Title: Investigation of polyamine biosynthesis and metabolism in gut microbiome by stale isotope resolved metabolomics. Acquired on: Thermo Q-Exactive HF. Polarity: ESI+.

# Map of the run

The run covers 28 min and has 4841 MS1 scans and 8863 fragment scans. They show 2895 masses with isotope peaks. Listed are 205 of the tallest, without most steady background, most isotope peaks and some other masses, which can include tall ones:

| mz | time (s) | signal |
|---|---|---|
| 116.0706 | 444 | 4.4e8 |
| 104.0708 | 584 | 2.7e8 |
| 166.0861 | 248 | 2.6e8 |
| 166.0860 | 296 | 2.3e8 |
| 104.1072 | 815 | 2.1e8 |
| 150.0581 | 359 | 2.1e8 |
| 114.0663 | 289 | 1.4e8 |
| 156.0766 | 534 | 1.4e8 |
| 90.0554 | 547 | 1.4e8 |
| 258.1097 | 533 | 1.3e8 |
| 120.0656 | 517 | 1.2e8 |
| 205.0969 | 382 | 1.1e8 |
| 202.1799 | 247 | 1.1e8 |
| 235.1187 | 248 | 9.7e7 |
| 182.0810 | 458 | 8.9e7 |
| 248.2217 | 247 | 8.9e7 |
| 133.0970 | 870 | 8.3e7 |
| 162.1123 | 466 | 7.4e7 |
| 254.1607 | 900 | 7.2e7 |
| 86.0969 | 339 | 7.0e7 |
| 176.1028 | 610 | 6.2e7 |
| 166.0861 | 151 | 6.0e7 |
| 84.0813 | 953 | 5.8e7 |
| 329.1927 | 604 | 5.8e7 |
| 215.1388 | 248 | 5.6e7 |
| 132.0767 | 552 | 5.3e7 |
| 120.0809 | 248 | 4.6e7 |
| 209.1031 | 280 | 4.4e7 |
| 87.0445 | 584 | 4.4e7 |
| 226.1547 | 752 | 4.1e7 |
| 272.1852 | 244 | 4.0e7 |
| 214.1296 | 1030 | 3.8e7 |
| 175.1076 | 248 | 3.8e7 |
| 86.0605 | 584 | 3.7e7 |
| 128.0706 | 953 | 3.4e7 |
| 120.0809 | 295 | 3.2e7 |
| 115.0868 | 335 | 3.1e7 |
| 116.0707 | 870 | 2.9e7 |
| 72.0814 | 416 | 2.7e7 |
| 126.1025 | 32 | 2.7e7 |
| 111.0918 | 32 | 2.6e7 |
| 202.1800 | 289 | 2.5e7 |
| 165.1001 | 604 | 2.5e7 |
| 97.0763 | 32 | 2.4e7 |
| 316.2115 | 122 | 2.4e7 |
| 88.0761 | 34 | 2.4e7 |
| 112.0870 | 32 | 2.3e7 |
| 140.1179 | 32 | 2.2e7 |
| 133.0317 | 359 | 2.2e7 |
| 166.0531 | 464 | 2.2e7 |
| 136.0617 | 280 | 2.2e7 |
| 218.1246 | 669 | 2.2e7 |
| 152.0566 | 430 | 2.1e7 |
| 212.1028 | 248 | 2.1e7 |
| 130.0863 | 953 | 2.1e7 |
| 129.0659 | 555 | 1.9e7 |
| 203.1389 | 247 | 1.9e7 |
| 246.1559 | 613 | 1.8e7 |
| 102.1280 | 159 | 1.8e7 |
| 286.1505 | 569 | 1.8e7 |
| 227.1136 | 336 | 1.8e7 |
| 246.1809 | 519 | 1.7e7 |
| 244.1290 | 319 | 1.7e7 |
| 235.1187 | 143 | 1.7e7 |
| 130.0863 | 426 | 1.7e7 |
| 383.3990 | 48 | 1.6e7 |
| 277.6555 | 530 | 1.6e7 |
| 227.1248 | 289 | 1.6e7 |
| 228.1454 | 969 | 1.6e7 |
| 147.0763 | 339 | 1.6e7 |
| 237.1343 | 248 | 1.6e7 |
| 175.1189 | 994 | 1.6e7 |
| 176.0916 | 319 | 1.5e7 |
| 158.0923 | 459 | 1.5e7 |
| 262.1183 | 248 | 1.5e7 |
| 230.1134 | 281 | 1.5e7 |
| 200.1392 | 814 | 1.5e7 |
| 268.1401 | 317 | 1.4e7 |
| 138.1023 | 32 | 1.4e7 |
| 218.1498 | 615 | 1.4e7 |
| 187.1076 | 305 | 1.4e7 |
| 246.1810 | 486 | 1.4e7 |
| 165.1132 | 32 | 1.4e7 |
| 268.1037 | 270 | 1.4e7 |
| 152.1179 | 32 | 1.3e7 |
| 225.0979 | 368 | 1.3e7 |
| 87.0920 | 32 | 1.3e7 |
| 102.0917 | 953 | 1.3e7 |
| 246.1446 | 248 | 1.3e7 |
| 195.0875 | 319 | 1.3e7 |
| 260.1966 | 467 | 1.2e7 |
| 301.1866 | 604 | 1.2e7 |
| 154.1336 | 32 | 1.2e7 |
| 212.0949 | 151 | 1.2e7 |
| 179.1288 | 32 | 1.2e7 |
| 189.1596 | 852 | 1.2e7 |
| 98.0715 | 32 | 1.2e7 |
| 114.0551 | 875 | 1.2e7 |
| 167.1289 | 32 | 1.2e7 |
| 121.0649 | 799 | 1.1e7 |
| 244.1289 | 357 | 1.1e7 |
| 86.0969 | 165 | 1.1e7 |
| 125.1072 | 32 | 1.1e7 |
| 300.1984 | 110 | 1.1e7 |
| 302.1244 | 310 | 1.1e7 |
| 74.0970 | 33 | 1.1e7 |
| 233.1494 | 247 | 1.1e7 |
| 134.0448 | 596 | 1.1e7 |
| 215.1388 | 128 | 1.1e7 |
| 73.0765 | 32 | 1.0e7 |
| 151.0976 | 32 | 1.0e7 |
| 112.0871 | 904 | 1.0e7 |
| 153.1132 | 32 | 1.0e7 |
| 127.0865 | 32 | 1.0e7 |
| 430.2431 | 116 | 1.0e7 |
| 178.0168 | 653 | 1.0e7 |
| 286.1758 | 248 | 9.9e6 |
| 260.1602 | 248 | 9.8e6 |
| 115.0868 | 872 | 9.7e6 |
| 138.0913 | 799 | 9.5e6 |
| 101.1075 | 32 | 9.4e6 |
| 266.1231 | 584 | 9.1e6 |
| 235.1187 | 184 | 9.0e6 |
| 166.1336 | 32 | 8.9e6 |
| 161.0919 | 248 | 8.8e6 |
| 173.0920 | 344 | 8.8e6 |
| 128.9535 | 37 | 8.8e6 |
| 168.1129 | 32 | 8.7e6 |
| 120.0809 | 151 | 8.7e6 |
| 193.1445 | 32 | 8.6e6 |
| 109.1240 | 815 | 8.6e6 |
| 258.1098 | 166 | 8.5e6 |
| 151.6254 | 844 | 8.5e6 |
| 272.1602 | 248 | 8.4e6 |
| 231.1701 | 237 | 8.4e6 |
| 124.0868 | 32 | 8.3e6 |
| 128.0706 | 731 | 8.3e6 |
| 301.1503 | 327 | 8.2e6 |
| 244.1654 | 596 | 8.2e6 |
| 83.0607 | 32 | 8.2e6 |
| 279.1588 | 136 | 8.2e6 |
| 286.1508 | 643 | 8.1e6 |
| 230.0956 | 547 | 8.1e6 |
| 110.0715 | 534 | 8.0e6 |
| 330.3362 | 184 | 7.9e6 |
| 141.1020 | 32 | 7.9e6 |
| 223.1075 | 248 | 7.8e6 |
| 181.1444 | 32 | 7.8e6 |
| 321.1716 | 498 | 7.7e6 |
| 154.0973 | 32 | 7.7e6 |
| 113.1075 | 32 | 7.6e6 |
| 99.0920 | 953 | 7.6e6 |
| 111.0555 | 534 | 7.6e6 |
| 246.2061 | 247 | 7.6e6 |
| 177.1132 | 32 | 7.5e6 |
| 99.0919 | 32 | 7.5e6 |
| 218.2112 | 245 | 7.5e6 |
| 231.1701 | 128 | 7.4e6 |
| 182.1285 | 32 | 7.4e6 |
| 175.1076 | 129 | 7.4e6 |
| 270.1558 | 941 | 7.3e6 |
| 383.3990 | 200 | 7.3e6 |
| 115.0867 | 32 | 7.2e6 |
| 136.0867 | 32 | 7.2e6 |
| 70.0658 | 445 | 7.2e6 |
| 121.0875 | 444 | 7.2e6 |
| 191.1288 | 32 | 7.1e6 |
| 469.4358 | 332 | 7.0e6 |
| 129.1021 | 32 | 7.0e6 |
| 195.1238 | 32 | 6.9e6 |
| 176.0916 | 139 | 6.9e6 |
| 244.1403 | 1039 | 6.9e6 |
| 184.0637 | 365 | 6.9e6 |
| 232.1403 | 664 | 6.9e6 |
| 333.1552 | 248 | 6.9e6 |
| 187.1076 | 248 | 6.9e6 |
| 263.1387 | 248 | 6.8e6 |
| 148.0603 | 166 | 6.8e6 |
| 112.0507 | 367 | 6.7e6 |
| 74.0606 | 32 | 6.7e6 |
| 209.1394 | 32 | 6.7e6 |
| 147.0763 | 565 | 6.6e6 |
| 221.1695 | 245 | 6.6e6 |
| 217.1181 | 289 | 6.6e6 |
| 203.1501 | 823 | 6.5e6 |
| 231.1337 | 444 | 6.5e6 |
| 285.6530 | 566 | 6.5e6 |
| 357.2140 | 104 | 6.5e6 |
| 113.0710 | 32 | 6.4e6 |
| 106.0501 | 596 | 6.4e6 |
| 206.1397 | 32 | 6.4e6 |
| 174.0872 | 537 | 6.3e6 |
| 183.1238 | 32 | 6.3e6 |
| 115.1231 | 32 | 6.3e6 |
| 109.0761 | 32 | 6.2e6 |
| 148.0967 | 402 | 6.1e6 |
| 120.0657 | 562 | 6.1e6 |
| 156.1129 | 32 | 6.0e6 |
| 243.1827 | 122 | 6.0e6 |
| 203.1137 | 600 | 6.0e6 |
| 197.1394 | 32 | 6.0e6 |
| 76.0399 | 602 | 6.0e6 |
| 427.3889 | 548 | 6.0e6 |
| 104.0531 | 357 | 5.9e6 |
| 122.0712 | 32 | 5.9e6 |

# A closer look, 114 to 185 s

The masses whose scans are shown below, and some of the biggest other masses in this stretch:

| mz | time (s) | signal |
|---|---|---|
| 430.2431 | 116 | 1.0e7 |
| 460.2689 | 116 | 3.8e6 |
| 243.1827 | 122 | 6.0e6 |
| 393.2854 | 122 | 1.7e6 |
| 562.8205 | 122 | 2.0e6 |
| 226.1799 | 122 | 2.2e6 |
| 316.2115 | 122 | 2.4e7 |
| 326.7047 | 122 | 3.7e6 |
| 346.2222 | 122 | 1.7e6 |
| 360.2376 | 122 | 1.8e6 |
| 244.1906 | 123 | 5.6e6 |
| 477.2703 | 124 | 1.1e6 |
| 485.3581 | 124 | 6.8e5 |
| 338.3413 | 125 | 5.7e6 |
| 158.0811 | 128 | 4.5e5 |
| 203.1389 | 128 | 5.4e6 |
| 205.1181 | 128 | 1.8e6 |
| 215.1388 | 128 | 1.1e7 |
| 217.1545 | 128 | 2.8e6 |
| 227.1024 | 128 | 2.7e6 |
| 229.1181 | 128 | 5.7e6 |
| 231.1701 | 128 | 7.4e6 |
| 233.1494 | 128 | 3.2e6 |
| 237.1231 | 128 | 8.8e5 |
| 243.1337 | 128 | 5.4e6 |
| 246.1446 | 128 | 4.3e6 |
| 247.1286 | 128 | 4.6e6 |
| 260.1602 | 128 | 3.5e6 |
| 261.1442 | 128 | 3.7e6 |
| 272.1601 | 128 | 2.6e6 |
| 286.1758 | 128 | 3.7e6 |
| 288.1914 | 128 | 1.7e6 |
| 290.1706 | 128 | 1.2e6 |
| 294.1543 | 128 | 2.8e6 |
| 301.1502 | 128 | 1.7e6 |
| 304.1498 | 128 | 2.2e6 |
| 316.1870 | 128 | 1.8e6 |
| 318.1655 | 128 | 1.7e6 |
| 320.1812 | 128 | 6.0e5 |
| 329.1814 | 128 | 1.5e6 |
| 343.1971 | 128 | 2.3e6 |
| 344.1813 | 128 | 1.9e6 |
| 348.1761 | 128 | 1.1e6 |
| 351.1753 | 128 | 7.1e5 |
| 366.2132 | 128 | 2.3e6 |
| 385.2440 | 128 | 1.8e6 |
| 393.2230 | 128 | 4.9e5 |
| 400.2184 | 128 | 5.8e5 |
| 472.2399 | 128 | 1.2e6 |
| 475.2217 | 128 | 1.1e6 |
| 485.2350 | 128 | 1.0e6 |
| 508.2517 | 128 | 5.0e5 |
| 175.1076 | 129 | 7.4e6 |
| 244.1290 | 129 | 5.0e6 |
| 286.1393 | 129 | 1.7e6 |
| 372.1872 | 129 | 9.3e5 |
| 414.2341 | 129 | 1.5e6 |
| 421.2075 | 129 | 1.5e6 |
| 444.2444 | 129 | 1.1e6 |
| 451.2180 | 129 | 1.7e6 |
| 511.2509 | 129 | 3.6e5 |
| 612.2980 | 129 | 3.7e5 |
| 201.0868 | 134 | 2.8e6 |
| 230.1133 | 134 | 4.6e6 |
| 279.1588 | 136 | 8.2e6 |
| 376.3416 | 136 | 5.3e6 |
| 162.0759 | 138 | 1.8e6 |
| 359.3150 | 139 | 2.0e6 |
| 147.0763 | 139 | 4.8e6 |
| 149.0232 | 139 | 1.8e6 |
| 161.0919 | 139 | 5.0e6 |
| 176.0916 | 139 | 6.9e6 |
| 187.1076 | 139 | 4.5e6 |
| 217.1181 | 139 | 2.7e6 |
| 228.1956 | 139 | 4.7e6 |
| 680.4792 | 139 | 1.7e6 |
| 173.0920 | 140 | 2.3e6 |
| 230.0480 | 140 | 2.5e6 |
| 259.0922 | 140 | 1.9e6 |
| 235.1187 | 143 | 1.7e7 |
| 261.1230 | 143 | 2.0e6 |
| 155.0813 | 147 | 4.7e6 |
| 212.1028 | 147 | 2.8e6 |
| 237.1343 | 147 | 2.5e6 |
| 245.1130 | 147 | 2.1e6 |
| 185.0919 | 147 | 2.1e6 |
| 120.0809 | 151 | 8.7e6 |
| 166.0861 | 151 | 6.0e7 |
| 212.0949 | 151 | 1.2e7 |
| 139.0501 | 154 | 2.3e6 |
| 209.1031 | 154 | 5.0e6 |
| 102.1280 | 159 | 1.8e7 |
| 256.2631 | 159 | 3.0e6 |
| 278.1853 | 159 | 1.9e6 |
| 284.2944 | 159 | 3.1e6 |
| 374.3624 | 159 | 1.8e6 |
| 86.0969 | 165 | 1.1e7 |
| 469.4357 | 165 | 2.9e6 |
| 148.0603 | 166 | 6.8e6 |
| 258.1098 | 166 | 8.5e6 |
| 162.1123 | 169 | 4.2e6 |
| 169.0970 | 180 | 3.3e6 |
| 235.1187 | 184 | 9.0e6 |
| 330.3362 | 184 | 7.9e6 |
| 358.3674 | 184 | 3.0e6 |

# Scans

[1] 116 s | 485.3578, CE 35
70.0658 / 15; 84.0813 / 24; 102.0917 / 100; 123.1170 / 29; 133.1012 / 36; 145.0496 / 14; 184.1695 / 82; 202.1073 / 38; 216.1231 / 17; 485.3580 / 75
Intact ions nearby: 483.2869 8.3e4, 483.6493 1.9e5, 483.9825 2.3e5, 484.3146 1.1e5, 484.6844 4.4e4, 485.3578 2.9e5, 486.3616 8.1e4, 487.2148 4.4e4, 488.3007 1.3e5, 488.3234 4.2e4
Ion C26H49N2O6+, likely [M+H]+ of C26H48N2O6; structure open. (p = 0.94).
Annotated peaks: 485.3580: C26H49N2O6+ (precursor) | 216.1231: C10H18NO4+ | 202.1073: C9H16NO4+ | 184.1695: C11H22NO+ | 145.0496: C6H9O4+ | 133.1012: C10H13+ | 123.1170: C9H15+ | 102.0917: C5H12NO+ | 84.0813: C5H10N+ | 70.0658: C4H8N+
Candidates for C26H48N2O6 [M+H]+, with the chance of each: CC1(C)CC(OC(=O)CCC(=O)OC2CC(C)(C)N(CCO)C(C)(C)C2)CC(C)(C)N1CCO: 15% | CC1(C)CC(O)CC(C)(C)N1CCOC(=O)CCC(=O)OCCN1C(C)(C)CC(O)CC1(C)C (in silico): 5% | none of these: 80%

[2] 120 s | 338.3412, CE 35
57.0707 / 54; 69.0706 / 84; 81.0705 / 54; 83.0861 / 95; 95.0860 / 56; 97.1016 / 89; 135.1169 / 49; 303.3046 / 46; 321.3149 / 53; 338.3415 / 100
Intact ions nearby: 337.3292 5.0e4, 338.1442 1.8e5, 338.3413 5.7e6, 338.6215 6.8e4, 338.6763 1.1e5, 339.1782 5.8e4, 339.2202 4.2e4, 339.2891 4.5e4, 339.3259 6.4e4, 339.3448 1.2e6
Composition C22H44NO+; not identified further. (p = 1.00). Class: Fatty Acyls.
Annotated peaks: 338.3415: C22H44NO+ (precursor) | 321.3149: C22H41O+ | 303.3046: C22H39+ | 135.1169: C10H15+ | 97.1016: C7H13+ | 95.0860: C7H11+ | 83.0861: C6H11+ | 81.0705: C6H9+ | 69.0706: C5H9+ | 57.0707: C4H9+

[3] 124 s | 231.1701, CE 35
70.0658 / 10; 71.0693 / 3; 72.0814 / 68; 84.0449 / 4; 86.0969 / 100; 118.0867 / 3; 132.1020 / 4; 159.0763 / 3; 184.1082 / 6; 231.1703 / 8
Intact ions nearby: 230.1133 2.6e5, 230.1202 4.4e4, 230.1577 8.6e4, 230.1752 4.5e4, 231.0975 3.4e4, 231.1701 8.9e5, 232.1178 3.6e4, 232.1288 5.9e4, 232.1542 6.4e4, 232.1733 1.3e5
Ion C11H23N2O3+, likely [M+H]+ of C11H22N2O3; structure open. (p = 0.96). Class: Carboxylic acids and derivatives.
Annotated peaks: 231.1703: C11H23N2O3+ (precursor) | 132.1020: C6H14NO2+ | 86.0969: C5H12N+ | 84.0449: C4H6NO+ | 72.0814: C4H10N+ | 70.0658: C4H8N+

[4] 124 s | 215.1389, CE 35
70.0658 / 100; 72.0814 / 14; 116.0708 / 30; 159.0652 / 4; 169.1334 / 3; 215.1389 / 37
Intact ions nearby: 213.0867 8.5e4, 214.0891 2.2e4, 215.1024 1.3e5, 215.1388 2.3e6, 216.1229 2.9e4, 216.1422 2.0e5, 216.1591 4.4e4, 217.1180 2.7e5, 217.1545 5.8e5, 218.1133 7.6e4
Neutral formula C10H18N2O3 ([M+H]+); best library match H-Pro-Val-OH, SMILES CC(C)C(NC(=O)C1CCCN1)C(=O)O. Class: Organic acids and derivatives / Carboxylic acids and derivatives.
Annotated peaks: 215.1389: C10H19N2O3+ (precursor) | 169.1334: C9H17N2O+ | 116.0708: C5H10NO2+ from *NC(C(=O)O)C(C)C | 72.0814: C4H10N+ valine immonium | 70.0658: C4H8N+ pyrrolinium (proline/pyrrolidine immonium)

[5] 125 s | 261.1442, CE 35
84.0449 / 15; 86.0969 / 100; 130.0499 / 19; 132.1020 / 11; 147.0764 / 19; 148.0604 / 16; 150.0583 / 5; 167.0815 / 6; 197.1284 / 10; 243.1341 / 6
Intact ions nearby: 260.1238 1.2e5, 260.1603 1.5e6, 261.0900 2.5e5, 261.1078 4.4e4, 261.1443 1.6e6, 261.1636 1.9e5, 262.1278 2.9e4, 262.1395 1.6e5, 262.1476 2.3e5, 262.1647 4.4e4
Level 3: C11H20N2O5 | [M+H]+ | Leu-Glu or isomer | C(CCC(=O)O)(NC(=O)C(N)CC(C)C)C(=O)O Could also be Isoleucylglutamate (CCC(C)C(N)C(=O)NC(CCC(=O)O)C(=O)O). (Organic acids and derivatives > Carboxylic acids and derivatives).
Annotated peaks: 243.1341: C11H19N2O4+ | 148.0604: C5H10NO4+ | 147.0764: C5H11N2O3+ | 130.0499: C5H8NO3+ | 86.0969: C5H12N+ | 84.0449: C4H6NO+

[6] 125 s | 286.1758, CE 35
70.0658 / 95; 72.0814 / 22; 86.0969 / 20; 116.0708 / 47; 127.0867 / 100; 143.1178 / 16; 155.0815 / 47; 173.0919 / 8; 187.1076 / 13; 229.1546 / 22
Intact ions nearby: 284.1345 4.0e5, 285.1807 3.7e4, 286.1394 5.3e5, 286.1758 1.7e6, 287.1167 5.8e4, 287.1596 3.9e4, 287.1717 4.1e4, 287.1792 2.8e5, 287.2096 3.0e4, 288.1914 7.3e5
Composition C13H24N3O4+; not identified further. (p = 1.00).
Annotated peaks: 229.1546: C11H21N2O3+ | 187.1076: C8H15N2O3+ | 173.0919: C7H13N2O3+ | 155.0815: C7H11N2O2+ | 143.1178: C7H15N2O+ | 127.0867: C6H11N2O+ | 116.0708: C5H10NO2+ | 86.0969: C5H12N+ | 72.0814: C4H10N+ | 70.0658: C4H8N+

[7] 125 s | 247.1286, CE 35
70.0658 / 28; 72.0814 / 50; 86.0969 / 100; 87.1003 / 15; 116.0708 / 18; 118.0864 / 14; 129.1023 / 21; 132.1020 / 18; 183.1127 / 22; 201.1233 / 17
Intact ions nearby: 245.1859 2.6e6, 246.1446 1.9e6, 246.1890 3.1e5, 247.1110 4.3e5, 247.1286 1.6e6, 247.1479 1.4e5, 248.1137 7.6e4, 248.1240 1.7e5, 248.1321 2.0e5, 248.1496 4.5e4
Tentatively H-glu-val-oh, CC(C)C(NC(=O)C(N)CCC(=O)O)C(=O)O or a related isomer (C10H18N2O5, [M+H]+). (p = 0.52). Class: Carboxylic acids and derivatives.
Annotated peaks: 201.1233: C9H17N2O3+ | 183.1127: C9H15N2O2+ | 132.1020: C6H14NO2+ | 129.1023: C6H13N2O+ | 118.0864: C5H12NO2+ | 116.0708: C5H10NO2+ | 86.0969: C5H12N+ | 72.0814: C4H10N+ | 70.0658: C4H8N+
Candidates for C10H18N2O5 [M+H]+, with the chance of each: H-glu-val-oh, CC(C)C(NC(=O)C(N)CCC(=O)O)C(=O)O: 42% | gamma-glutamylvaline, CC(C)C(NC(=O)CCC(N)C(=O)O)C(=O)O: 11% | none of these: 47%

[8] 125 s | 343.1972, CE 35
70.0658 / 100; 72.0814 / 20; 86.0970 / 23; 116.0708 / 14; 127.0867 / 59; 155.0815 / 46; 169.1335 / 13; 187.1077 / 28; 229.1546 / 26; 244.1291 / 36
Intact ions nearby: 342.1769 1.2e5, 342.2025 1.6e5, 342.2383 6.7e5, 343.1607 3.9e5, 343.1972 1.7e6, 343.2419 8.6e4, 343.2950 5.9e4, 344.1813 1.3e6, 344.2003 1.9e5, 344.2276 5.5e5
Ion C15H27N4O5+, likely [M+H]+ of C15H26N4O5; structure open. (p = 0.99).
Annotated peaks: 244.1291: C10H18N3O4+ | 229.1546: C11H21N2O3+ | 187.1077: C8H15N2O3+ | 169.1335: C9H17N2O+ | 155.0815: C7H11N2O2+ | 127.0867: C6H11N2O+ | 116.0708: C5H10NO2+ | 86.0970: C5H12N+ | 72.0814: C4H10N+ | 70.0658: C4H8N+

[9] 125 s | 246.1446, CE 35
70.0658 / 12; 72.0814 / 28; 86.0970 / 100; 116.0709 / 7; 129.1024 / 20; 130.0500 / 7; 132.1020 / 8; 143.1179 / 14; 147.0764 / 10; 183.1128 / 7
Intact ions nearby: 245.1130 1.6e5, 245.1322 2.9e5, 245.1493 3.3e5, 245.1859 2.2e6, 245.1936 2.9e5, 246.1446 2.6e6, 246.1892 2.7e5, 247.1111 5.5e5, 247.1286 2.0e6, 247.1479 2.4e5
Level 3: related to the [M+H]+ ion of Gly-Ile, CCC(C)C(NC(=O)CN)C(=O)O, with +C2H3NO (+57.0215 Da). 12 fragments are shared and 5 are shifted. Likely C10H19N3O4, observed as [M+H]+. Treat the relationship as a lead only.
Annotated peaks: 183.1128: C9H15N2O2+ | 143.1179: C7H15N2O+ | 132.1020: C6H14NO2+ | 130.0500: C5H8NO3+ | 129.1024: C6H13N2O+ | 116.0709: C5H10NO2+ | 86.0970: C5H12N+ | 72.0814: C4H10N+ | 70.0658: C4H8N+

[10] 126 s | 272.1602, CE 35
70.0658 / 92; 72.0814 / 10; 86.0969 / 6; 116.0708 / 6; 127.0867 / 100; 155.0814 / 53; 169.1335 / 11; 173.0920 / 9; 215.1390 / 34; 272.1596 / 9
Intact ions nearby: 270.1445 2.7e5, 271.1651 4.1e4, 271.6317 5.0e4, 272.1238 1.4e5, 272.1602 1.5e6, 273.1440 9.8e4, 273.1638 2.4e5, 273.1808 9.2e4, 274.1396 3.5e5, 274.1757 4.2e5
Composition C12H22N3O4+; not identified further. (p = 1.00). Class: Polypeptides.
Annotated peaks: 272.1596: C12H22N3O4+ (precursor) | 215.1390: C10H19N2O3+ | 173.0920: C7H13N2O3+ | 169.1335: C9H17N2O+ | 155.0814: C7H11N2O2+ | 127.0867: C6H11N2O+ | 116.0708: C5H10NO2+ | 86.0969: C5H12N+ | 72.0814: C4H10N+ | 70.0658: C4H8N+

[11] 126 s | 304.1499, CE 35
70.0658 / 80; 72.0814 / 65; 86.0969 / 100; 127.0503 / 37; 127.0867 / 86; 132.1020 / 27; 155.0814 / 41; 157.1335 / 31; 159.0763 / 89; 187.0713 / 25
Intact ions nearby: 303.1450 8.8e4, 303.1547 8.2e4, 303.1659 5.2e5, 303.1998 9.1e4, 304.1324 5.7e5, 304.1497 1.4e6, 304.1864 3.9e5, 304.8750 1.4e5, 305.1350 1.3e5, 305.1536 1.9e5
Ion C12H22N3O6+, likely [M+H]+ of C12H21N3O6; structure open. (p = 0.99).
Annotated peaks: 187.0713: C7H11N2O4+ | 159.0763: C6H11N2O3+ | 157.1335: C8H17N2O+ | 155.0814: C7H11N2O2+ | 132.1020: C6H14NO2+ | 127.0867: C6H11N2O+ | 127.0503: C5H7N2O2+ | 86.0969: C5H12N+ | 72.0814: C4H10N+ | 70.0658: C4H8N+

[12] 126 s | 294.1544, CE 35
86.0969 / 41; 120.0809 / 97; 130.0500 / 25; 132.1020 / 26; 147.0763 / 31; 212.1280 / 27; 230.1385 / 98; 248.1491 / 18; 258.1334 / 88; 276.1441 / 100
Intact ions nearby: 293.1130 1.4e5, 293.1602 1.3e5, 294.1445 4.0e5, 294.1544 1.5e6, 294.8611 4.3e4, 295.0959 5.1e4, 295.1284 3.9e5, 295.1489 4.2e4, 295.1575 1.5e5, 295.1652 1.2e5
Ion C12H24NO7+, likely [M+H]+ of C12H23NO7; structure open. (p = 0.92). Class: Carboxylic acids and derivatives.
Annotated peaks: 276.1441: C12H22NO6+ | 258.1334: C12H20NO5+ | 248.1491: C11H22NO5+ | 230.1385: C11H20NO4+ | 212.1280: C11H18NO3+ | 132.1020: C6H14NO2+ | 130.0500: C5H8NO3+ | 120.0809: C8H10N+ | 86.0969: C5H12N+

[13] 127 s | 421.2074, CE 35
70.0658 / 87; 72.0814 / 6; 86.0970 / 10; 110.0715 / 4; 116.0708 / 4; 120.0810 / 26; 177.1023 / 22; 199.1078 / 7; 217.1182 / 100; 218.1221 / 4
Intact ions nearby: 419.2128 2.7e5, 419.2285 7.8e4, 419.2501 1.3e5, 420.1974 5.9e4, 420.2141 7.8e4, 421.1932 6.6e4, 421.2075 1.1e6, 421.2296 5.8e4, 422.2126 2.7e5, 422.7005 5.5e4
Ion C20H29N4O6+, likely [M+H]+ of C20H28N4O6; structure open. (p = 0.99). Class: Polypeptides.
Annotated peaks: 217.1182: C9H17N2O4+ | 199.1078: C9H15N2O3+ | 177.1023: C10H13N2O+ | 120.0810: C8H10N+ | 116.0708: C5H10NO2+ | 86.0970: C5H12N+ | 72.0814: C4H10N+ | 70.0658: C4H8N+
Candidates for C20H28N4O6 [M+H]+, with the chance of each: CC(O)C(NC(=O)C1CCCN1C(=O)C(Cc1ccccc1)NC(=O)CN)C(=O)O (in silico): 20% | none of these: 80%

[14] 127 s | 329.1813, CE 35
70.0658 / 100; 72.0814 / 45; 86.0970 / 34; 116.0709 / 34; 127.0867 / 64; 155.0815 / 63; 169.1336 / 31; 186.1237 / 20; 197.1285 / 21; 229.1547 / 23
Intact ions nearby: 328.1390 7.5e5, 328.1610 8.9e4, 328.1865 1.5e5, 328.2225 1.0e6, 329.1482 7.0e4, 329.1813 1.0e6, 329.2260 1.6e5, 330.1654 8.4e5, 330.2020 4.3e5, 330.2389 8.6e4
Ion C14H25N4O5+, likely [M+H]+ of C14H24N4O5; structure open. (p = 0.99). Class: Polypeptides.
Annotated peaks: 229.1547: C11H21N2O3+ | 197.1285: C10H17N2O2+ | 186.1237: C8H16N3O2+ | 169.1336: C9H17N2O+ | 155.0815: C7H11N2O2+ | 127.0867: C6H11N2O+ | 116.0709: C5H10NO2+ | 86.0970: C5H12N+ | 72.0814: C4H10N+ | 70.0658: C4H8N+

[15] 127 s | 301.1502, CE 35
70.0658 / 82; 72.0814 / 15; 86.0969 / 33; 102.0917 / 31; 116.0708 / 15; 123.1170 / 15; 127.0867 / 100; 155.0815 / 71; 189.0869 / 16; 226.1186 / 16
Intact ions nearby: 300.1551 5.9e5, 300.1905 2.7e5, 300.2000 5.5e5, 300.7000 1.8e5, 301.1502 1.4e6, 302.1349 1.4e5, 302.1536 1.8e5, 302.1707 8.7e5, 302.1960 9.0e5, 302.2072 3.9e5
Ion C12H21N4O5+, likely [M+H]+ of C12H20N4O5; structure open. (p = 0.99). Class: Polypeptides.
Annotated peaks: 226.1186: C10H16N3O3+ | 189.0869: C7H13N2O4+ | 155.0815: C7H11N2O2+ | 127.0867: C6H11N2O+ | 123.1170: C9H15+ | 116.0708: C5H10NO2+ | 102.0917: C5H12NO+ | 86.0969: C5H12N+ | 72.0814: C4H10N+ | 70.0658: C4H8N+

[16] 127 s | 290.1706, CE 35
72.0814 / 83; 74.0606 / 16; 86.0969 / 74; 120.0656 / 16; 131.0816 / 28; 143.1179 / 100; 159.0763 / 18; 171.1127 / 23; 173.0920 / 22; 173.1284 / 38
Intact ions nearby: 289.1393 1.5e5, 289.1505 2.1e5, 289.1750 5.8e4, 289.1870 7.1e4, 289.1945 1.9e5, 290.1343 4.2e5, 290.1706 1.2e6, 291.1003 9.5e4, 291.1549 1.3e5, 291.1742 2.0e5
Ion C12H24N3O5+, likely [M+H]+ of C12H23N3O5; structure open. (p = 0.96).
Annotated peaks: 173.1284: C8H17N2O2+ | 173.0920: C7H13N2O3+ | 171.1127: C8H15N2O2+ | 159.0763: C6H11N2O3+ | 143.1179: C7H15N2O+ | 131.0816: C5H11N2O2+ | 120.0656: C4H10NO3+ | 86.0969: C5H12N+ | 74.0606: C3H8NO+ | 72.0814: C4H10N+
Candidates for C12H23N3O5 [M+H]+, with the chance of each: Gly-Thr-Ile, CCC(C)C(NC(=O)C(NC(=O)CN)C(C)O)C(=O)O: 8% | Ser-Ala-Ile, CCC(C)C(NC(=O)C(C)NC(=O)C(N)CO)C(=O)O: 4% | Gly-Ile-Thr, CCC(C)C(NC(=O)CN)C(=O)NC(C(=O)O)C(C)O: 4% | none of these: 84%

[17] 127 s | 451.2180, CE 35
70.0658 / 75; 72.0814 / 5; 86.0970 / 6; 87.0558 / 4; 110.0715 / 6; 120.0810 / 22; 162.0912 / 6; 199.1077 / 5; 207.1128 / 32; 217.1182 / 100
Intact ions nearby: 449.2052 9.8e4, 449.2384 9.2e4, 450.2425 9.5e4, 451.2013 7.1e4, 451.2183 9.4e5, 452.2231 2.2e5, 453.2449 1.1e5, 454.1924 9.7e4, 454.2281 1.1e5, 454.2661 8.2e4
Composition C21H31N4O7+; not identified further. (p = 0.99). Class: Polypeptides.
Annotated peaks: 217.1182: C9H17N2O4+ | 207.1128: C11H15N2O2+ | 199.1077: C9H15N2O3+ | 162.0912: C10H12NO+ | 120.0810: C8H10N+ | 110.0715: C5H8N3+ | 86.0970: C5H12N+ | 72.0814: C4H10N+ | 70.0658: C4H8N+

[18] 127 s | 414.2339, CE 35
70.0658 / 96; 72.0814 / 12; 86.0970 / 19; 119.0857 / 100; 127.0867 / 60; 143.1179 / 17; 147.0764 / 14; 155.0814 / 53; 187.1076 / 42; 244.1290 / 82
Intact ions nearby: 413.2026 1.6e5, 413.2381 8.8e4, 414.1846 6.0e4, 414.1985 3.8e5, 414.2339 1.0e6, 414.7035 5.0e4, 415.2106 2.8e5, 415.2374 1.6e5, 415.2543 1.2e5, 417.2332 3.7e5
Ion C18H32N5O6+, likely [M+H]+ of C18H31N5O6; structure open. (p = 0.99). Class: Polypeptides.
Annotated peaks: 244.1290: C10H18N3O4+ | 187.1076: C8H15N2O3+ | 155.0814: C7H11N2O2+ | 147.0764: C5H11N2O3+ | 143.1179: C7H15N2O+ | 127.0867: C6H11N2O+ | 119.0857: C9H11+ | 86.0970: C5H12N+ | 72.0814: C4H10N+ | 70.0658: C4H8N+

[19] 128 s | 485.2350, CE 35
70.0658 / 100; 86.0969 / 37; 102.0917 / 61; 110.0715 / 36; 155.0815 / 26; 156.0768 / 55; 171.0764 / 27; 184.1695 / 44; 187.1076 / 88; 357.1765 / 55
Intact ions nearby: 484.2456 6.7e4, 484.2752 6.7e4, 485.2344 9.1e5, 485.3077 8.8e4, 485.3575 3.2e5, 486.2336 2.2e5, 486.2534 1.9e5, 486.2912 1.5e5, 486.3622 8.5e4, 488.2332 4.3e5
Ion C20H33N6O8+, likely [M+H]+ of C20H32N6O8; structure open. (p = 0.90). Class: Polypeptides.
Annotated peaks: 357.1765: C15H25N4O6+ | 187.1076: C8H15N2O3+ | 184.1695: C11H22NO+ | 171.0764: C7H11N2O3+ | 156.0768: C6H10N3O2+ | 155.0815: C7H11N2O2+ | 110.0715: C5H8N3+ | 102.0917: C5H12NO+ | 86.0969: C5H12N+ | 70.0658: C4H8N+

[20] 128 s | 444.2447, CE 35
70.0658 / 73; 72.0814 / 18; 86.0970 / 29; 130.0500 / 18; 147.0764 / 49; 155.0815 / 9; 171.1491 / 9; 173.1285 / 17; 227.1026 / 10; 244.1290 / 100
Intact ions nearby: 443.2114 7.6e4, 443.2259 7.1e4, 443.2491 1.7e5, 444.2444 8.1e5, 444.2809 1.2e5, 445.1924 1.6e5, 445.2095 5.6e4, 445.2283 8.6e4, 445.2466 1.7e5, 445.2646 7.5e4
Ion C19H34N5O7+, likely [M+H]+ of C19H33N5O7; structure open. (p = 0.95).
Annotated peaks: 244.1290: C10H18N3O4+ | 227.1026: C10H15N2O4+ | 173.1285: C8H17N2O2+ | 171.1491: C9H19N2O+ | 155.0815: C7H11N2O2+ | 147.0764: C5H11N2O3+ | 130.0500: C5H8NO3+ | 86.0970: C5H12N+ | 72.0814: C4H10N+ | 70.0658: C4H8N+

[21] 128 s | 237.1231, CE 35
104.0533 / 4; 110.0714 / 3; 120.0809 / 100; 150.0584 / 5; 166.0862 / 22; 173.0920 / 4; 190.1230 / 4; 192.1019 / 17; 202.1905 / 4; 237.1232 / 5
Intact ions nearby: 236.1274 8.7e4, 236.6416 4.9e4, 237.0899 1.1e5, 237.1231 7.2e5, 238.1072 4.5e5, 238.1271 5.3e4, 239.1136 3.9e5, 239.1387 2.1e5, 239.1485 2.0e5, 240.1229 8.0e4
Ion C12H17N2O3+, likely [M+H]+ of C12H16N2O3; structure open. (p = 0.94). Class: Carboxylic acids and derivatives.
Annotated peaks: 237.1232: C12H17N2O3+ (precursor) | 192.1019: C11H14NO2+ | 166.0862: C9H12NO2+ | 120.0809: C8H10N+
Candidates for C12H16N2O3 [M+H]+, with the chance of each: Ala-phe, CC(N)C(=O)NC(Cc1ccccc1)C(=O)O: 29% | none of these: 71%

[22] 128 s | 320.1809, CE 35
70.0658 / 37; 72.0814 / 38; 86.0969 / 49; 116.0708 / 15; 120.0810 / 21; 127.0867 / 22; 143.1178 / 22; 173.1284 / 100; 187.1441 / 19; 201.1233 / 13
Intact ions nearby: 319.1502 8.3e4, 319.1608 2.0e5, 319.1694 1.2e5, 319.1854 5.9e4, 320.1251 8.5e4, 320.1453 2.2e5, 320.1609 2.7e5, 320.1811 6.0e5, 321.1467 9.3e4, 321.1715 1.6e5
Ion C13H26N3O6+, likely [M+H]+ of C13H25N3O6; structure open. (p = 0.93).
Annotated peaks: 201.1233: C9H17N2O3+ | 187.1441: C9H19N2O2+ | 173.1284: C8H17N2O2+ | 143.1178: C7H15N2O+ | 127.0867: C6H11N2O+ | 120.0810: C8H10N+ | 116.0708: C5H10NO2+ | 86.0969: C5H12N+ | 72.0814: C4H10N+ | 70.0658: C4H8N+

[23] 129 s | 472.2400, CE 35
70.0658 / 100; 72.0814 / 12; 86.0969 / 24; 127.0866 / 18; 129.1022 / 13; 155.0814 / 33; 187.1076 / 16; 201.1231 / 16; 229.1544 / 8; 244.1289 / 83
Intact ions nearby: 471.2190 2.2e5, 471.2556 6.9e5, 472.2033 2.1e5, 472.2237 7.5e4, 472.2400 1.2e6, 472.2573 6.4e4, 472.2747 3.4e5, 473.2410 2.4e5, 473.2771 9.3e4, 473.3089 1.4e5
Ion C20H34N5O8+, likely [M+H]+ of C20H33N5O8; structure open. (p = 0.92).
Annotated peaks: 244.1289: C10H18N3O4+ | 229.1544: C11H21N2O3+ | 201.1231: C9H17N2O3+ | 187.1076: C8H15N2O3+ | 155.0814: C7H11N2O2+ | 129.1022: C6H13N2O+ | 127.0866: C6H11N2O+ | 86.0969: C5H12N+ | 72.0814: C4H10N+ | 70.0658: C4H8N+

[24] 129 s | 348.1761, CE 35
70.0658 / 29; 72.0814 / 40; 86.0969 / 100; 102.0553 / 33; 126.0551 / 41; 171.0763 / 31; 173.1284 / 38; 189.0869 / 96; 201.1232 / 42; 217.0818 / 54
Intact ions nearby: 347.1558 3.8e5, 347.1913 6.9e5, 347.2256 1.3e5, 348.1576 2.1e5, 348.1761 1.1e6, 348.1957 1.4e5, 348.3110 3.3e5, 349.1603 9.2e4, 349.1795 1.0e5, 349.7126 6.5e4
Ion C14H26N3O7+, likely [M+H]+ of C14H25N3O7; structure open. (p = 0.95).
Annotated peaks: 217.0818: C8H13N2O5+ | 201.1232: C9H17N2O3+ | 189.0869: C7H13N2O4+ | 173.1284: C8H17N2O2+ | 171.0763: C7H11N2O3+ | 126.0551: C6H8NO2+ | 102.0553: C4H8NO2+ | 86.0969: C5H12N+ | 72.0814: C4H10N+ | 70.0658: C4H8N+

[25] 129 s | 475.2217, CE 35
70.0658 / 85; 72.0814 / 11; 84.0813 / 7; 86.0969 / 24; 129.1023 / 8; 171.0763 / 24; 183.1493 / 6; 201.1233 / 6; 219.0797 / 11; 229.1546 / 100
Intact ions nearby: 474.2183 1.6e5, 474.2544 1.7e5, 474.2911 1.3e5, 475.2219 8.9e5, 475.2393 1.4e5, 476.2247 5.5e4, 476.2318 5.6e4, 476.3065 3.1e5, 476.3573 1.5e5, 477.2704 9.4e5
Composition C20H35N4O7S+; not identified further. (p = 1.00).
Annotated peaks: 229.1546: C11H21N2O3+ | 219.0797: C8H15N2O3S+ | 201.1233: C9H17N2O3+ | 183.1493: C10H19N2O+ | 171.0763: C7H11N2O3+ | 129.1023: C6H13N2O+ | 86.0969: C5H12N+ | 84.0813: C5H10N+ | 72.0814: C4H10N+ | 70.0658: C4H8N+

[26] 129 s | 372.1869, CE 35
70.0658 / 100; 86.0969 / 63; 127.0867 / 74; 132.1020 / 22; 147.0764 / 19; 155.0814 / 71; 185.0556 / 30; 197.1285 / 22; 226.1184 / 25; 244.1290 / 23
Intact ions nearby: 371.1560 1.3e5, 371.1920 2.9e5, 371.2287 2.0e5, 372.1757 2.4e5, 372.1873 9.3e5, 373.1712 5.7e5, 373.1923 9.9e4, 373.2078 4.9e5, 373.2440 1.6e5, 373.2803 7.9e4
Ion C15H26N5O6+, likely [M+H]+ of C15H25N5O6; structure open. (p = 0.95). Class: Polypeptides.
Annotated peaks: 244.1290: C10H18N3O4+ | 226.1184: C10H16N3O3+ | 197.1285: C10H17N2O2+ | 185.0556: C7H9N2O4+ | 155.0814: C7H11N2O2+ | 147.0764: C5H11N2O3+ | 132.1020: C6H14NO2+ | 127.0867: C6H11N2O+ | 86.0969: C5H12N+ | 70.0658: C4H8N+

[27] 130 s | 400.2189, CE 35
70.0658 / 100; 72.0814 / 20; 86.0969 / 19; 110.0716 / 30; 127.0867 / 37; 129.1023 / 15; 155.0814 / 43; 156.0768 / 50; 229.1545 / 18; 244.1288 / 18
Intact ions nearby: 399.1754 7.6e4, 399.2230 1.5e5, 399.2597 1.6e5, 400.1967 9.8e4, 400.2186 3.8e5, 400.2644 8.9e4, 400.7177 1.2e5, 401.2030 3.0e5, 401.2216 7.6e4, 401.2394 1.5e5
Ion C17H30N5O6+, likely [M+H]+ of C17H29N5O6; structure open. (p = 0.94). Class: Polypeptides.
Annotated peaks: 244.1288: C10H18N3O4+ | 229.1545: C11H21N2O3+ | 156.0768: C6H10N3O2+ | 155.0814: C7H11N2O2+ | 129.1023: C6H13N2O+ | 127.0867: C6H11N2O+ | 110.0716: C5H8N3+ | 86.0969: C5H12N+ | 72.0814: C4H10N+ | 70.0658: C4H8N+

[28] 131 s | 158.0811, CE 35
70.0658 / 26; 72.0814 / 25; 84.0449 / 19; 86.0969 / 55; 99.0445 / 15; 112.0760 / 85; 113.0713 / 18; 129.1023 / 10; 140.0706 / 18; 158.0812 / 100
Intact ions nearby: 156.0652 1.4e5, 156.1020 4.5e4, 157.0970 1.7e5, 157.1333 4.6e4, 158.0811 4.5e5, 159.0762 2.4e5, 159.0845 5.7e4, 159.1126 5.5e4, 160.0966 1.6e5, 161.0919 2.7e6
Ion C7H12NO3+, likely [M+H]+ of C7H11NO3; structure open. (p = 0.93).
Annotated peaks: 158.0812: C7H12NO3+ (precursor) | 140.0706: C7H10NO2+ | 112.0760: C6H10NO+ | 99.0445: C5H7O2+ | 86.0969: C5H12N+ | 84.0449: C4H6NO+ | 72.0814: C4H10N+ | 70.0658: C4H8N+

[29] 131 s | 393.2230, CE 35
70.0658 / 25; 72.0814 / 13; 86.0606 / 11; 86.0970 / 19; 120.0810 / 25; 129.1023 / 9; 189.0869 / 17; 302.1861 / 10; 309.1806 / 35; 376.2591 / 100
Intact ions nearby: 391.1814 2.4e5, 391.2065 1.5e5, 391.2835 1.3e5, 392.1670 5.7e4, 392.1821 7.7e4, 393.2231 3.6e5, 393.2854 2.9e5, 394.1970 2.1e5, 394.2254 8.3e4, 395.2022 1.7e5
Small ions: 129.1023 C6H13N2O+, 120.0810 C8H10N+, 86.0970 C5H12N+, 86.0606 C4H8NO+, 72.0814 C4H10N+, 70.0658 C4H8N+. No formula scored well. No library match.

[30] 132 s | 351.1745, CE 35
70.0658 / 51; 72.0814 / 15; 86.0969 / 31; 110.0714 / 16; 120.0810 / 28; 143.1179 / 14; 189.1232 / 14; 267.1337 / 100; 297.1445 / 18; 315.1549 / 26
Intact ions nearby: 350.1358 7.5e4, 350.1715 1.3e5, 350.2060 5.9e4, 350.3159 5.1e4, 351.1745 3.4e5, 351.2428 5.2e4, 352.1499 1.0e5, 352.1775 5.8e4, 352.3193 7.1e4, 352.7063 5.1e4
Ion C14H27N2O8+, likely [M+H]+ of C14H26N2O8; structure open. (p = 0.88).
Annotated peaks: 315.1549: C14H23N2O6+ | 297.1445: C14H21N2O5+ | 267.1337: C13H19N2O4+ | 189.1232: C8H17N2O3+ | 143.1179: C7H15N2O+ | 120.0810: C8H10N+ | 86.0969: C5H12N+ | 72.0814: C4H10N+ | 70.0658: C4H8N+

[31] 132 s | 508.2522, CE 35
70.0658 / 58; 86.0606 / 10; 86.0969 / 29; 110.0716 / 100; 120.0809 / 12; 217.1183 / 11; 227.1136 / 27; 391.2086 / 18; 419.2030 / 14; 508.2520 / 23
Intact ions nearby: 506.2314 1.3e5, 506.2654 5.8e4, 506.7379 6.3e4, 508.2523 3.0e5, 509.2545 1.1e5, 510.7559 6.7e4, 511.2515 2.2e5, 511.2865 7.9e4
Small ions: 120.0809 C8H10N+, 110.0716 C5H8N3+, 86.0969 C5H12N+, 86.0606 C4H8NO+, 70.0658 C4H8N+. No formula scored well. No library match.

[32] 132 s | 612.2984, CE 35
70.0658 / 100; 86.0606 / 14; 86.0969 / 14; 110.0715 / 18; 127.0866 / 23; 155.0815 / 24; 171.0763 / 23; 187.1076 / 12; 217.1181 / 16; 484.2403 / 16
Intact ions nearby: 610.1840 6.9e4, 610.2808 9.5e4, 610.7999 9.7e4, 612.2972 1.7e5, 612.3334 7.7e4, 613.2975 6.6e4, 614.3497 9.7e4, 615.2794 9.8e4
Small ions: 171.0763 C7H11N2O3+, 155.0815 C7H11N2O2+, 127.0866 C6H11N2O+, 110.0715 C5H8N3+, 86.0969 C5H12N+, 86.0606 C4H8NO+, 70.0658 C4H8N+. No formula scored well. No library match.

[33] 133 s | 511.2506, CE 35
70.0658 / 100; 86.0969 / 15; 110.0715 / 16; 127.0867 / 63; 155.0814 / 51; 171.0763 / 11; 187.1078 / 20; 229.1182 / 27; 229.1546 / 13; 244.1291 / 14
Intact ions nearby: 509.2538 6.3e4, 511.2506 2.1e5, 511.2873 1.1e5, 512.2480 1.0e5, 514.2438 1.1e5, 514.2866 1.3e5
Ion C22H35N6O8+, likely [M+H]+ of C22H34N6O8; structure open. (p = 0.94). Class: Polypeptides.
Annotated peaks: 244.1291: C10H18N3O4+ | 229.1546: C11H21N2O3+ | 229.1182: C10H17N2O4+ | 187.1078: C8H15N2O3+ | 171.0763: C7H11N2O3+ | 155.0814: C7H11N2O2+ | 127.0867: C6H11N2O+ | 110.0715: C5H8N3+ | 86.0969: C5H12N+ | 70.0658: C4H8N+
Candidates for C22H34N6O8 [M+H]+, with the chance of each: CC(NC(=O)C1CCCN1C(=O)CN)C(=O)NCC(=O)N1CCCC1C(=O)N1CC(O)CC1C(=O)O (in silico): 11% | none of these: 89%

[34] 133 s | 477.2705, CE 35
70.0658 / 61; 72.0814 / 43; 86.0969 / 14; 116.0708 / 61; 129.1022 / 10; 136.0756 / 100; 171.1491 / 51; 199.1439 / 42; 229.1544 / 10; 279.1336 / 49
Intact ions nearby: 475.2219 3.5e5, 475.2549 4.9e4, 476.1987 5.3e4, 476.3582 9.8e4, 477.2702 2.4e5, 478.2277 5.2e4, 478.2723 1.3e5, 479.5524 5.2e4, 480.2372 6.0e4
Ion C24H37N4O6+, likely [M+H]+ of C24H36N4O6; structure open. (p = 0.96). Class: Polypeptides.
Annotated peaks: 279.1336: C14H19N2O4+ | 229.1544: C11H21N2O3+ | 199.1439: C10H19N2O2+ | 171.1491: C9H19N2O+ | 136.0756: C8H10NO+ | 129.1022: C6H13N2O+ | 116.0708: C5H10NO2+ | 86.0969: C5H12N+ | 72.0814: C4H10N+ | 70.0658: C4H8N+
Candidates for C24H36N4O6 [M+H]+, with the chance of each: CC(C)C(N)C(=O)NC(C(=O)NC(Cc1ccc(O)cc1)C(=O)N1CCCC1C(=O)O)C(C)C (in silico): 19% | none of these: 81%

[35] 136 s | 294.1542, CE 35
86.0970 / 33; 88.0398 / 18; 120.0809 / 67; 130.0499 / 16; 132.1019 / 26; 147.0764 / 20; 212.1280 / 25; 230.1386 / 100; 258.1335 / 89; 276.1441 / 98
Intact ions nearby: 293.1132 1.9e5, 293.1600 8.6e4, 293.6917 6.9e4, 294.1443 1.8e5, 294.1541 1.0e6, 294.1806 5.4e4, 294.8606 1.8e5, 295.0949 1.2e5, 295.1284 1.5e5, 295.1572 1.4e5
Ion C12H24NO7+, likely [M+H]+ of C12H23NO7; structure open. (p = 0.92). Class: Carboxylic acids and derivatives.
Annotated peaks: 276.1441: C12H22NO6+ | 258.1335: C12H20NO5+ | 230.1386: C11H20NO4+ | 212.1280: C11H18NO3+ | 132.1019: C6H14NO2+ | 130.0499: C5H8NO3+ | 120.0809: C8H10N+ | 88.0398: C3H6NO2+ | 86.0970: C5H12N+

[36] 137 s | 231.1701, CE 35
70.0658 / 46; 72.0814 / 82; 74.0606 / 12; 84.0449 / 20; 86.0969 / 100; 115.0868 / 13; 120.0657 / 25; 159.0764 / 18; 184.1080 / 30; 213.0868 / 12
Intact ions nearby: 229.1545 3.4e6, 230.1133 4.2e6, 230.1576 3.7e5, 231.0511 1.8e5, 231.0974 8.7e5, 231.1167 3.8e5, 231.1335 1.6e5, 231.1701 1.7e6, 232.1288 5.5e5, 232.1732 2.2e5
Composition C11H23N2O3+; not identified further. (p = 0.99). Class: Carboxylic acids and derivatives.
Annotated peaks: 159.0764: C6H11N2O3+ | 120.0657: C4H10NO3+ | 115.0868: C5H11N2O+ | 86.0969: C5H12N+ | 84.0449: C4H6NO+ | 74.0606: C3H8NO+ | 72.0814: C4H10N+ | 70.0658: C4H8N+

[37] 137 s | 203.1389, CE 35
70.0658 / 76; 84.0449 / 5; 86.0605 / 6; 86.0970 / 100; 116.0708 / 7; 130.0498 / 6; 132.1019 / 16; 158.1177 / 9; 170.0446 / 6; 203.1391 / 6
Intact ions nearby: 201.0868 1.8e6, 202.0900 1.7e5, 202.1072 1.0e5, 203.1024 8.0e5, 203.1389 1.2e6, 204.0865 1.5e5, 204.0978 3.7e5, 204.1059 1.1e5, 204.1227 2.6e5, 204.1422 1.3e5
Ion C9H19N2O3+, likely [M+H]+ of C9H18N2O3; structure open. (p = 0.89). Class: Carboxylic acids and derivatives.
Annotated peaks: 203.1391: C9H19N2O3+ (precursor) | 158.1177: C8H16NO2+ | 132.1019: C6H14NO2+ | 130.0498: C5H8NO3+ | 116.0708: C5H10NO2+ | 86.0970: C5H12N+ | 86.0605: C4H8NO+ | 84.0449: C4H6NO+ | 70.0658: C4H8N+

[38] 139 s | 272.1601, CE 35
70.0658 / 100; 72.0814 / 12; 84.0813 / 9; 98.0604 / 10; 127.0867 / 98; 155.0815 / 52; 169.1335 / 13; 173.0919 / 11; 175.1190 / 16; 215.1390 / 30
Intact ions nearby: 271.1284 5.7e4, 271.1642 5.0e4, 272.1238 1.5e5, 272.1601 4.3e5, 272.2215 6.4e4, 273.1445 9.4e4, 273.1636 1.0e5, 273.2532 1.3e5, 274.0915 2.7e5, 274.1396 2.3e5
This mass peaks at the same time as that of scan 16, and together they fit one molecule, C12H23N3O5, as [M+H]+ there and [M+H-H2O]+ here. So this ion is probably C12H22N3O4+.
Annotated peaks: 215.1390: C10H19N2O3+ | 173.0919: C7H13N2O3+ | 169.1335: C9H17N2O+ | 155.0815: C7H11N2O2+ | 127.0867: C6H11N2O+ | 98.0604: C5H8NO+ | 84.0813: C5H10N+ | 72.0814: C4H10N+ | 70.0658: C4H8N+
Candidates for C12H21N3O4 [M+H]+, with the chance of each: Gly-Pro-Val, CC(C)C(NC(=O)C1CCCN1C(=O)CN)C(=O)O: 50% | none of these: 50%

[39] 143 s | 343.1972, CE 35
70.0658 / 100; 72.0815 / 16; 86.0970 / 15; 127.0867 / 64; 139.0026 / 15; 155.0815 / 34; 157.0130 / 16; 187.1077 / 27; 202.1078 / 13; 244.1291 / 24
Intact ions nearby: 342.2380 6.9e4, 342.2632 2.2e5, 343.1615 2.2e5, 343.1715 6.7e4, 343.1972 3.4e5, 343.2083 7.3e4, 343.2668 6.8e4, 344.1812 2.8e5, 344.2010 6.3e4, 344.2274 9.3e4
Ion C15H27N4O5+, likely [M+H]+ of C15H26N4O5; structure open. (p = 0.95).
Annotated peaks: 244.1291: C10H18N3O4+ | 202.1078: C9H16NO4+ | 187.1077: C8H15N2O3+ | 157.0130: C6H5O5+ | 155.0815: C7H11N2O2+ | 127.0867: C6H11N2O+ | 86.0970: C5H12N+ | 72.0815: C4H10N+ | 70.0658: C4H8N+

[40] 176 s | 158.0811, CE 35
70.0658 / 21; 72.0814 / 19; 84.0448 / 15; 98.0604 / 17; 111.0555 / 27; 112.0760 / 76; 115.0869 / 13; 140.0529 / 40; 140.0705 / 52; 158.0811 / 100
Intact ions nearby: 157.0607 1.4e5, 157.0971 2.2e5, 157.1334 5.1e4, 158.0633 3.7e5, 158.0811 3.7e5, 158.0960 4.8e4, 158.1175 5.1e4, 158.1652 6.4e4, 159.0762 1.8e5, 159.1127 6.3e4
Composition C7H12NO3+; not identified further. (p = 1.00).
Annotated peaks: 158.0811: C7H12NO3+ (precursor) | 140.0705: C7H10NO2+ | 112.0760: C6H10NO+ | 98.0604: C5H8NO+ | 84.0448: C4H6NO+ | 72.0814: C4H10N+ | 70.0658: C4H8N+
Candidates for C7H11NO3 [M+H]+, with the chance of each: N-acetylproline, CC(=O)N1CCCC1C(=O)O: 26% | none of these: 74%

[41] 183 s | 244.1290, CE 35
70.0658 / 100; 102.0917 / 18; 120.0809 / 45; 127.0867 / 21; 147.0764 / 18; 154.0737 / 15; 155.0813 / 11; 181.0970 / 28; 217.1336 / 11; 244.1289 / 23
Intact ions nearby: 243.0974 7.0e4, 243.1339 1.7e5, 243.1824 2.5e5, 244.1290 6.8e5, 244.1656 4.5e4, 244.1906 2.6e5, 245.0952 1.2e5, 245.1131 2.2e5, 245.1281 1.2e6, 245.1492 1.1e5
[M+H]+ of C10H17N3O4; probably Pro-Gln, NC(=O)CCC(NC(=O)C1CCCN1)C(=O)O or a near isomer. (p = 0.81). Class: Carboxylic acids and derivatives.
Annotated peaks: 244.1289: C10H18N3O4+ (precursor) | 181.0970: C9H13N2O2+ | 155.0813: C7H11N2O2+ | 154.0737: C7H10N2O2+• | 147.0764: C5H11N2O3+ | 127.0867: C6H11N2O+ | 120.0809: C8H10N+ | 102.0917: C5H12NO+ | 70.0658: C4H8N+
Candidates for C10H17N3O4 [M+H]+, with the chance of each: Pro-Gln, NC(=O)CCC(NC(=O)C1CCCN1)C(=O)O: 19% | none of these: 81%

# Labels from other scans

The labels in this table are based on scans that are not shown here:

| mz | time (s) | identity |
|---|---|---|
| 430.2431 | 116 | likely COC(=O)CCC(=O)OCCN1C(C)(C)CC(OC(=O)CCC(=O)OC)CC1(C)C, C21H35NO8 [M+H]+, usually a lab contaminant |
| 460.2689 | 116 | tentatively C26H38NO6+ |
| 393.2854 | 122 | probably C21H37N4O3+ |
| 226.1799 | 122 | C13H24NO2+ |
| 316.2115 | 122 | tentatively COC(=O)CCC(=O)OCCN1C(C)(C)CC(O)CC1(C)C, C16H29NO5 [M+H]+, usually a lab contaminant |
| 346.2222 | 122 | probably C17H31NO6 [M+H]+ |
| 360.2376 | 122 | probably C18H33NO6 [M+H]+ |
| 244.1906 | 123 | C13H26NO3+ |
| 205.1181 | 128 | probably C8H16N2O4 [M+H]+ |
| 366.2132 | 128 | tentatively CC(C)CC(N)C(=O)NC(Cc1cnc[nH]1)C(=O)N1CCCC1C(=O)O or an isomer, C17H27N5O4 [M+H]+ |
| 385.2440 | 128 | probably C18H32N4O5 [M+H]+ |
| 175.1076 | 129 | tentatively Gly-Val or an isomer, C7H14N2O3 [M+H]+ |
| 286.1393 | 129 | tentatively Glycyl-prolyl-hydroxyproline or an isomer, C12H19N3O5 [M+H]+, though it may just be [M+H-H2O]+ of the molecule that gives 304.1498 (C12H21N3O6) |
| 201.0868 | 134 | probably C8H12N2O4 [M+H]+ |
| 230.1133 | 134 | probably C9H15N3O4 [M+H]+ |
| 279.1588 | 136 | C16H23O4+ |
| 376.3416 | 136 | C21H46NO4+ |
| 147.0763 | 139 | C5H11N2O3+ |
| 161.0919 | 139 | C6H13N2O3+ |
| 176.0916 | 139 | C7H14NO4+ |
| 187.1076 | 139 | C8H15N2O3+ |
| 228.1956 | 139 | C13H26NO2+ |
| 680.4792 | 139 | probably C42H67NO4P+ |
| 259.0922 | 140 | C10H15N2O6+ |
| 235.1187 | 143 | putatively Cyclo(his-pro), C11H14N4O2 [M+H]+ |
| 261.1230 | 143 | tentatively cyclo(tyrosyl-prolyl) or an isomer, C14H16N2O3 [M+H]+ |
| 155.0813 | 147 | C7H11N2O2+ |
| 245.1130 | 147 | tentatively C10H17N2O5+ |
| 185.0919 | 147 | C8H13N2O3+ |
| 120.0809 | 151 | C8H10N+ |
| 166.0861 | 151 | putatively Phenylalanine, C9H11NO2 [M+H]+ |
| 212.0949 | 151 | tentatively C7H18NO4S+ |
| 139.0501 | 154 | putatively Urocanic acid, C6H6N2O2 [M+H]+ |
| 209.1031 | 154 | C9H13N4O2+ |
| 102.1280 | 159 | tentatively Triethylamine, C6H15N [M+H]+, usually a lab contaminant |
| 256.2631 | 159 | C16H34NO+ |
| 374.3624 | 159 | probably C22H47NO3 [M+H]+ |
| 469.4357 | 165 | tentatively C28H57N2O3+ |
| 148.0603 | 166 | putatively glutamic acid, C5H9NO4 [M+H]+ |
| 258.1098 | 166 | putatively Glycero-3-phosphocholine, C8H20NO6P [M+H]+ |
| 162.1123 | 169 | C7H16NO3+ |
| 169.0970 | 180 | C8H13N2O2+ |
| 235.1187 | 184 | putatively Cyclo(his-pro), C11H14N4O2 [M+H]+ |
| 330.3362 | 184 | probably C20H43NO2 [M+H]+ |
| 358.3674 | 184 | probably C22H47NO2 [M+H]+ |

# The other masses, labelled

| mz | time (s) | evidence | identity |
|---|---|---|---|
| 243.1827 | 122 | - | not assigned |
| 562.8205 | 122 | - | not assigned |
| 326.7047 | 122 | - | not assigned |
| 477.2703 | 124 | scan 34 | probably C24H36N4O6 [M+H]+ |
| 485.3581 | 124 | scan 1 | probably C26H48N2O6 [M+H]+ |
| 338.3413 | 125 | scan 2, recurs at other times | C22H44NO+ (perhaps background, or a peak's tail) |
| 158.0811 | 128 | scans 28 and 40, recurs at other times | probably C7H11NO3 [M+H]+ (perhaps background, or a peak's tail) |
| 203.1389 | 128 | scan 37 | probably C9H18N2O3 [M+H]+ |
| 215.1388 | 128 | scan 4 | putatively H-Pro-Val-OH, C10H18N2O3 [M+H]+ |
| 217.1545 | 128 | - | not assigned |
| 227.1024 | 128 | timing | probably [M+H-NH3]+ of the molecule that gives 244.1290 (likely Pro-Gln or an isomer) |
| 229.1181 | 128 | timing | probably [M+H-H2O]+ of the molecule that gives 247.1286 (tentatively H-glu-val-oh or an isomer) |
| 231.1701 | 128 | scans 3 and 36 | probably C11H22N2O3 [M+H]+ |
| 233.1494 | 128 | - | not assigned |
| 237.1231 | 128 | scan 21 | probably C12H16N2O3 [M+H]+ |
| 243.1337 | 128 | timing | probably [M+H-H2O]+ of the molecule that gives 261.1442 (tentatively Leu-Glu or an isomer) |
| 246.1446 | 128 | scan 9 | probably C10H19N3O4 [M+H]+ |
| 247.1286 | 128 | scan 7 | tentatively H-glu-val-oh or an isomer, C10H18N2O5 [M+H]+ |
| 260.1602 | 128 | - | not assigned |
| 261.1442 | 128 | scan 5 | tentatively Leu-Glu or an isomer, C11H20N2O5 [M+H]+ |
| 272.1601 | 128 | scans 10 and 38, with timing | probably [M+H-H2O]+ of the molecule that gives 290.1706 (C12H23N3O5) |
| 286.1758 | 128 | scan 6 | C13H24N3O4+ |
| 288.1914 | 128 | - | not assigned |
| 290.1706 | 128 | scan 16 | probably C12H23N3O5 [M+H]+ |
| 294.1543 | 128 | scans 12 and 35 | probably C12H23NO7 [M+H]+ |
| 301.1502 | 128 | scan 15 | probably C12H20N4O5 [M+H]+ |
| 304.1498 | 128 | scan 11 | probably C12H21N3O6 [M+H]+ |
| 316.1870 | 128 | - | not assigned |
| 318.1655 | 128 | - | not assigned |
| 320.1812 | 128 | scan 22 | probably C13H25N3O6 [M+H]+ |
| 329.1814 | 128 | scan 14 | probably C14H24N4O5 [M+H]+ |
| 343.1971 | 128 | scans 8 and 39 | probably C15H26N4O5 [M+H]+ |
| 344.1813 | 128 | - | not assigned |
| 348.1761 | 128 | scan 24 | probably C14H25N3O7 [M+H]+ |
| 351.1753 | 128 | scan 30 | probably C14H26N2O8 [M+H]+ |
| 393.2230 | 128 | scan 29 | not assigned |
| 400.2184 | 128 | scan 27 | probably C17H29N5O6 [M+H]+ |
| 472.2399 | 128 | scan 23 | probably C20H33N5O8 [M+H]+ |
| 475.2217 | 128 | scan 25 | C20H35N4O7S+ |
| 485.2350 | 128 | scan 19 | probably C20H32N6O8 [M+H]+ |
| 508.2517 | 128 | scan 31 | not assigned |
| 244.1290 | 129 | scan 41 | likely Pro-Gln or an isomer, C10H17N3O4 [M+H]+ |
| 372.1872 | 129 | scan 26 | probably C15H25N5O6 [M+H]+ |
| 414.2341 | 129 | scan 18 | probably C18H31N5O6 [M+H]+ |
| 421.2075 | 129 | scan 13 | probably C20H28N4O6 [M+H]+ |
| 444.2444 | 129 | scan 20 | probably C19H33N5O7 [M+H]+ |
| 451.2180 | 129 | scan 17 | C21H31N4O7+ |
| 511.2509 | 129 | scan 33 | probably C22H34N6O8 [M+H]+ |
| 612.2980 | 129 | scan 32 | not assigned |
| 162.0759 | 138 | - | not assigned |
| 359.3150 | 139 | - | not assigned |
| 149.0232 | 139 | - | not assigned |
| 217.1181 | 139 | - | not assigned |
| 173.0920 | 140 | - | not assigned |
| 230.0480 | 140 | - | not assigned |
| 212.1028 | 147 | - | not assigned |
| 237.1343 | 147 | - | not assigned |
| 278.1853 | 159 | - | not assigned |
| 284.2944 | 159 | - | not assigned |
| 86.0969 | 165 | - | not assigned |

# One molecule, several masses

- At 128 s, 2 masses probably come from one molecule, tentatively H-glu-val-oh or an isomer (C10H18N2O5): 247.1286 [M+H]+ and 229.1181 [M+H-H2O]+.
- At 128 s, 2 masses probably come from one molecule, tentatively Leu-Glu or an isomer (C11H20N2O5): 261.1442 [M+H]+ and 243.1337 [M+H-H2O]+.
- At 128 s, 2 masses probably come from one molecule, C12H23N3O5: 290.1706 [M+H]+ and 272.1601 [M+H-H2O]+.
- At 129 s, 2 masses probably come from one molecule, likely Pro-Gln or an isomer (C10H17N3O4): 244.1290 [M+H]+ and 227.1024 [M+H-NH3]+.